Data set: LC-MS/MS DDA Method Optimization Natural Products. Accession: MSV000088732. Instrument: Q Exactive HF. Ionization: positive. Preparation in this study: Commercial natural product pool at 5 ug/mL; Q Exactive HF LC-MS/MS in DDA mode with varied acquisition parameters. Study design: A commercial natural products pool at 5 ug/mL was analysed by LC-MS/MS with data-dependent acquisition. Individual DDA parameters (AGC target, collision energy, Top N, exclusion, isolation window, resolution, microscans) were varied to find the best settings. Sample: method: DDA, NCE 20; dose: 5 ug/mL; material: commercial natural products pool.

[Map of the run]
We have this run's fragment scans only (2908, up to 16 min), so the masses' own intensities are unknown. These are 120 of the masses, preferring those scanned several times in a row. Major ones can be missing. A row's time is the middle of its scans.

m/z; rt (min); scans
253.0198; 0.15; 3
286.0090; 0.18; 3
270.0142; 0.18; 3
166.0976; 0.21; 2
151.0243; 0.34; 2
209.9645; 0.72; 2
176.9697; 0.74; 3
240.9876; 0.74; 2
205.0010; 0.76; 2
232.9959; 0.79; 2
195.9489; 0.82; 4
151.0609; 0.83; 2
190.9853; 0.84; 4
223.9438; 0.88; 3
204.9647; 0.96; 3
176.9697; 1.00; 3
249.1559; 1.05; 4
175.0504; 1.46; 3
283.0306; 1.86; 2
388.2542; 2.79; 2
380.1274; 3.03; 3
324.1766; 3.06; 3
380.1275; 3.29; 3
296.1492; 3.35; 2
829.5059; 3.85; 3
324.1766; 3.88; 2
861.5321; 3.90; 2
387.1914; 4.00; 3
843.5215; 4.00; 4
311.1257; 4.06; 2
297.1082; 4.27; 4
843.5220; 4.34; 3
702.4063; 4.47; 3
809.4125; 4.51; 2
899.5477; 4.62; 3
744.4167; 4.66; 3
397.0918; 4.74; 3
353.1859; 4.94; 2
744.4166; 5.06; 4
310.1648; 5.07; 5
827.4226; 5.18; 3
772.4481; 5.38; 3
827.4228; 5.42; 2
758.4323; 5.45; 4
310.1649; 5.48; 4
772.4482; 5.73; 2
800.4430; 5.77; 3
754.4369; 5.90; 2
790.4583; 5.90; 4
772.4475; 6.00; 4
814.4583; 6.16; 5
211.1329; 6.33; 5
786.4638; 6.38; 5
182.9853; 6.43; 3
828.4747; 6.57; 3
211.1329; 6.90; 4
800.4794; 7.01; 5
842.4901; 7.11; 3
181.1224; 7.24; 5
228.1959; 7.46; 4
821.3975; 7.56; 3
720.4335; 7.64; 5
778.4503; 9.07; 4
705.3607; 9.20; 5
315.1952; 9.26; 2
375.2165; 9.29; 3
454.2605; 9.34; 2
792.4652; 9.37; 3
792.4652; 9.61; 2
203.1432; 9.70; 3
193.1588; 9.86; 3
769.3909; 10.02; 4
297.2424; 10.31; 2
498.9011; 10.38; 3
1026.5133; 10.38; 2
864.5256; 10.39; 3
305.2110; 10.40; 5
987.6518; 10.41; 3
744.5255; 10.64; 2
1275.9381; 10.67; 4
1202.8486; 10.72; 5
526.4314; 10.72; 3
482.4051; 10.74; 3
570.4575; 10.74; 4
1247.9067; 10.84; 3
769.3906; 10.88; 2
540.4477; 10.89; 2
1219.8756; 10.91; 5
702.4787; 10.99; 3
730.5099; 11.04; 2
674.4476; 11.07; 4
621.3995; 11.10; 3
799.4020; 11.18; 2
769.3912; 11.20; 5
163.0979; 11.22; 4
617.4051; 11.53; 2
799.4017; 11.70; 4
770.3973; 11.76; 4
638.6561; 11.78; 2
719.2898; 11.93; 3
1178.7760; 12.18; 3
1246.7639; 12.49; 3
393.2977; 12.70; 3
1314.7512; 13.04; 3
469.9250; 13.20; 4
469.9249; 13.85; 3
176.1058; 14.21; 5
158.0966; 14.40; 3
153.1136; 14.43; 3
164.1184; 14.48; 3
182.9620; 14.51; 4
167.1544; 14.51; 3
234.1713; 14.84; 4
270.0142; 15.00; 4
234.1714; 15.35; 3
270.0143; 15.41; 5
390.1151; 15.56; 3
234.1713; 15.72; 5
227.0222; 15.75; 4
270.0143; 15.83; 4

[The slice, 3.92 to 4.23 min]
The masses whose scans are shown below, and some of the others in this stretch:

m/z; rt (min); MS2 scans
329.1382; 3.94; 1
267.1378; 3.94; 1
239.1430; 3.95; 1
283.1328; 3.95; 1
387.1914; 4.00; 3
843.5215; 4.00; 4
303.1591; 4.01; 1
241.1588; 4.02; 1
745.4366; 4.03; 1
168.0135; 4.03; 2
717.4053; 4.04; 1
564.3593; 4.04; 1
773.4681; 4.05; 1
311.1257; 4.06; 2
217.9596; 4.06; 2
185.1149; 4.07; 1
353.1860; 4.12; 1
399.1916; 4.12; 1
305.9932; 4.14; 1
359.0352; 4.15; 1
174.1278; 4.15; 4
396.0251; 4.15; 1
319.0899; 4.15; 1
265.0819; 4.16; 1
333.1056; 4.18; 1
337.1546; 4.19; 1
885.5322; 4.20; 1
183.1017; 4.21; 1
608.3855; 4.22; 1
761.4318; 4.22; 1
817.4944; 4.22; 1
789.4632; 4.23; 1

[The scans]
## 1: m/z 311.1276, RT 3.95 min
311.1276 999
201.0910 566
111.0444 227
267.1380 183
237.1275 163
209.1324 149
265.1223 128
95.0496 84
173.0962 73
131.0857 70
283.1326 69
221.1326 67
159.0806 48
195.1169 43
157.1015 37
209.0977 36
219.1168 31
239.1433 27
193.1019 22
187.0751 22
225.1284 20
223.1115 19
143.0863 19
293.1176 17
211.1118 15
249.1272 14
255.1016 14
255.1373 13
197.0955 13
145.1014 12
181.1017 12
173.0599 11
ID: The ion is C19H19O4+.
Annotated peaks: 311.1276 precursor | 283.1326 C18H19O3+ | 267.1380 C18H19O2+ | 265.1223 C18H17O2+ | 239.1433 C17H19O+ | 237.1275 C17H17O+ | 221.1326 C17H17+ | 219.1168 C17H15+ | 209.1324 C16H17+ | 201.0910 C13H13O2+ | 195.1169 C15H15+ | 173.0962 C12H13O+ | 159.0806 C11H11O+ | 157.1015 C12H13+ | 131.0857 C10H11+ | 111.0444 C6H7O2+ | 95.0496 C6H7O+

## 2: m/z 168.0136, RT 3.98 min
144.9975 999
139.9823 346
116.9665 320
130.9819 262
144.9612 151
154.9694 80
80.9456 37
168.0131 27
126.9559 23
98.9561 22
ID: Reads as inorganic or metal-containing ion.

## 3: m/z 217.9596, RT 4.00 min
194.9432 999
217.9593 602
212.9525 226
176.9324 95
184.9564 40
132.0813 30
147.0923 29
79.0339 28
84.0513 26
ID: Reads as inorganic or metal-containing ion.

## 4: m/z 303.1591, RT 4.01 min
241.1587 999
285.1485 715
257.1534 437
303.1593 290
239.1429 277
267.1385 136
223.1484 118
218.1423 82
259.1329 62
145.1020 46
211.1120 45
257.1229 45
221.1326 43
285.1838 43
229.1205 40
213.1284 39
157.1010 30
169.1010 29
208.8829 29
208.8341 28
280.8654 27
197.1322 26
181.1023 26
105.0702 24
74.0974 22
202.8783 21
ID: The ion is C18H23O4+.
Annotated peaks: 303.1593 precursor | 285.1485 C18H21O3+ | 267.1385 C18H19O2+ | 259.1329 C16H19O3+ | 257.1534 C17H21O2+ | 241.1587 C17H21O+ | 239.1429 C17H19O+ | 223.1484 C17H19+ | 221.1326 C17H17+ | 211.1120 C15H15O+ | 145.1020 C11H13+

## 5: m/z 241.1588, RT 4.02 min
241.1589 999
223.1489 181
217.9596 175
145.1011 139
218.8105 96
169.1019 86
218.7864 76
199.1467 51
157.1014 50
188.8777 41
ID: Best ion formula, uncertain: C17H21O+.
Ranked candidates for C17H20O [M+H]+: C=CCC1(C)C(=O)C2C=CC3C=CC4(CC4)C3C21 (0.14) | O=CCCCC1C=CC=C2CC=CC=CCC2=C1 (0.07) | 2-ethenyl-3-phenyl-2,3,3a,4,5,7a-hexahydro-1H-inden-4-ol, C=CC1CC2C=CCC(O)C2C1c1ccccc1 (0.06) | none of these (0.73)
Annotated peaks: 241.1589 precursor | 223.1489 C17H19+ | 169.1019 C13H13+ | 157.1014 C12H13+ | 145.1011 C11H13+

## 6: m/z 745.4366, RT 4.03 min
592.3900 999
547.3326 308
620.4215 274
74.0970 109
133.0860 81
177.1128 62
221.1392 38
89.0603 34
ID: By mass alone: 133.0860 C6H13O3+, 74.0970 C4H12N+. Formula: undetermined. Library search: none.

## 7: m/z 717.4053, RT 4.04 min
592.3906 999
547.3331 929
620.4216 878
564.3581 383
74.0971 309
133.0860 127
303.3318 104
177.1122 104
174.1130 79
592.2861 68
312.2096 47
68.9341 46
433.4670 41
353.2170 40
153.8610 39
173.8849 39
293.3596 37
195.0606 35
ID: By mass alone: 174.1130 C8H16NO3+, 133.0860 C6H13O3+. Formula: undetermined. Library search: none.

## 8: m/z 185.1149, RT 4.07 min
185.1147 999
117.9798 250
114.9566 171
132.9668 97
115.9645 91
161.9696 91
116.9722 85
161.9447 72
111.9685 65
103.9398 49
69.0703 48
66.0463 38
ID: Reads as inorganic or metal-containing ion.

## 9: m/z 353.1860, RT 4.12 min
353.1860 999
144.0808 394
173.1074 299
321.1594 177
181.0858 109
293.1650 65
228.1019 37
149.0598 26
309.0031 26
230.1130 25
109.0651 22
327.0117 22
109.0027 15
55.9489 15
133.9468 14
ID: Ion C21H25N2O3+, likely [M+H]+ of C21H24N2O3; structure open.
Ranked candidates for C21H24N2O3 [M+H]+: CCC1=CC2(C(=O)OC)CC3CN(CCc4c2[nH]c2ccccc42)OC13 (0.08) | 3-oxo-coronaridine, CCC1CC2CC3(C(=O)OC)c4[nH]c5ccccc5c4CCN(C2=O)C13 (0.06) | CCC(C=O)=CC1CN2CCc3c([nH]c4ccccc34)C2(C(=O)OC)C1 (0.05) | COC(=O)C12COC(C)C3=CCCN(CCc4c1[nH]c1ccccc41)C32 (0.03) | none of these (0.78)
Annotated peaks: 353.1860 precursor | 321.1594 C20H21N2O2+ | 293.1650 C19H21N2O+ | 228.1019 C14H14NO2+ | 181.0858 C10H13O3+ | 173.1074 C11H13N2+ | 149.0598 C9H9O2+ | 144.0808 C10H10N+ | 109.0651 C7H9O+

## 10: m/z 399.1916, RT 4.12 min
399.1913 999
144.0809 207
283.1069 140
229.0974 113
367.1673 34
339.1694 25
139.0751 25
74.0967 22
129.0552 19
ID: Ion C22H27N2O5+, likely [M+H]+ of C22H26N2O5; structure open. Class: Indoles and derivatives.
Annotated peaks: 399.1913 precursor | 229.0974 C13H13N2O2+ | 144.0809 C10H10N+ | 139.0751 C8H11O2+ | 129.0552 C6H9O3+ | 74.0967 C4H12N+

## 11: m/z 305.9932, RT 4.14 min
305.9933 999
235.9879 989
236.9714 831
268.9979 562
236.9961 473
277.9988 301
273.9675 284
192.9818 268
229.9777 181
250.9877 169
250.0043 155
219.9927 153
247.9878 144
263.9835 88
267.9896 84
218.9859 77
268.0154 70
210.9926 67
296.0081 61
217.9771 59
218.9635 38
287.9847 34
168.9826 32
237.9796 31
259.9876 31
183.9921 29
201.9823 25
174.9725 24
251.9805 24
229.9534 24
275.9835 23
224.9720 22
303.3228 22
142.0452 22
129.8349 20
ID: Reads as inorganic or metal-containing ion.

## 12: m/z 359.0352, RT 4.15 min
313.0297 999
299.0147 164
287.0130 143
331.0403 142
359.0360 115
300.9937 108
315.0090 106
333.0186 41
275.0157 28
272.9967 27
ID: Mass differences fit CO to 331.0403, CH2O2 to 313.0297, C2H4O2 to 299.0147. Formula: undetermined. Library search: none.

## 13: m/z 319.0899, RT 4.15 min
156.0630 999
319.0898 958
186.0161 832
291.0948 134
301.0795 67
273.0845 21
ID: Tentatively COC(=O)C(NC(=O)c1cccc(NC=O)c1O)C(C)O (C13H16N2O6, [M+Na]+). Class: Benzene and substituted derivatives.
Ranked candidates for C13H16N2O6 [M+Na]+: COC(=O)C(NC(=O)c1cccc(NC=O)c1O)C(C)O (0.59) | none of these (0.41)
Annotated peaks: 319.0898 precursor | 301.0795 C13H14N2NaO5+ | 291.0948 C12H16N2NaO5+ | 186.0161 C8H5NNaO3+ | 156.0630 C5H11NNaO3+

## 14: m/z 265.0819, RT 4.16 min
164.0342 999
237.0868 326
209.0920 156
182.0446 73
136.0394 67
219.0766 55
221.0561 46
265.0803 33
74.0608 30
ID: Ion C12H13N2O5+, likely [M+H]+ of C12H12N2O5; structure open.
Ranked candidates: Streptomyceamide B, CC1OC(=O)c2cccc(NC=O)c2OC(=O)C1N as [M+H]+ (0.20) | CC1OC(=O)C1NC(=O)c1cccc(NC=O)c1O as [M+H]+ (in silico) (0.09) | N-(3-formamido-2-hydroxybenzoyl)-l-threonine, CC(O)C(NC(=O)c1cccc(NC=O)c1O)C(=O)O as [M+H-H2O]+ (0.06) | none of these (0.65)
Annotated peaks: 265.0803 precursor | 237.0868 C11H13N2O4+ | 221.0561 C10H9N2O4+ | 219.0766 C11H11N2O3+ | 209.0920 C10H13N2O3+ | 182.0446 C8H8NO4+ | 164.0342 C8H6NO3+ | 136.0394 C7H6NO2+

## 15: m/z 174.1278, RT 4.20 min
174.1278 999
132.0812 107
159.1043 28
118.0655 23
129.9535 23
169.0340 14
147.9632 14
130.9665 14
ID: Tentatively 2,2,4-Trimethyl-1,2-dihydroquinoline, CC1=CC(C)(C)Nc2ccccc21 (C12H15N, [M+H]+).
Ranked candidates for C12H15N [M+H]+: 2,2,4-Trimethyl-1,2-dihydroquinoline, CC1=CC(C)(C)Nc2ccccc21 (0.64) | none of these (0.36)
Annotated peaks: 174.1278 precursor | 159.1043 C11H13N+• | 132.0812 C9H10N+ | 118.0655 C8H8N+

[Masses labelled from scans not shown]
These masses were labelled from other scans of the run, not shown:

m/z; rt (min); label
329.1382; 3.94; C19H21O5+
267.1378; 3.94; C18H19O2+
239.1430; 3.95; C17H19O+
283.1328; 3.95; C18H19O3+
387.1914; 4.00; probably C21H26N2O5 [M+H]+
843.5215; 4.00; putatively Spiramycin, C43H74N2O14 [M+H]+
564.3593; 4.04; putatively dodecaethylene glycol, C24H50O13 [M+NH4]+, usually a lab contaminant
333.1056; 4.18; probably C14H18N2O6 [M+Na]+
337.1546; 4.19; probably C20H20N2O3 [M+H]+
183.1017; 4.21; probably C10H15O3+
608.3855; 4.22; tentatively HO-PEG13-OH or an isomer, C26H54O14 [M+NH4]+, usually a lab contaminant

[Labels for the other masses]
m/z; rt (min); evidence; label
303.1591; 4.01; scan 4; C18H23O4+
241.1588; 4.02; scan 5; tentatively C17H21O+
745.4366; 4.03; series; likely a PEG-type polymer or detergent, in a series with steps of C2H4O
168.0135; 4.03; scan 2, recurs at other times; probably an inorganic or metal-containing ion (perhaps background, or a peak's tail)
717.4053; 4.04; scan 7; not assigned
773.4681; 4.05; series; likely a PEG-type polymer or detergent, in a series with steps of C2H4O
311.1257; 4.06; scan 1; C19H19O4+
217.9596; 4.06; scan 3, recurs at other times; probably an inorganic or metal-containing ion (perhaps background, or a peak's tail)
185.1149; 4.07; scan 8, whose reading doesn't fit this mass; not assigned
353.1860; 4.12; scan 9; probably C21H24N2O3 [M+H]+
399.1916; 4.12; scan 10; probably C22H26N2O5 [M+H]+
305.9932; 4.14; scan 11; probably an inorganic or metal-containing ion
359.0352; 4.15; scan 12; not assigned
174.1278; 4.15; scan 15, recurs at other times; tentatively 2,2,4-Trimethyl-1,2-dihydroquinoline, C12H15N [M+H]+, usually a lab contaminant (perhaps background, or a peak's tail)
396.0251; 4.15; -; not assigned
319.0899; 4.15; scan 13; tentatively COC(=O)C(NC(=O)c1cccc(NC=O)c1O)C(C)O, C13H16N2O6 [M+Na]+
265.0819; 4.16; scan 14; probably C12H12N2O5 [M+H]+
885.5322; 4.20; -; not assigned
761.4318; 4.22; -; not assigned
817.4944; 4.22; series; likely a PEG-type polymer or detergent, in a series with steps of C2H4O
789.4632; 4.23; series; likely a PEG-type polymer or detergent, in a series with steps of C2H4O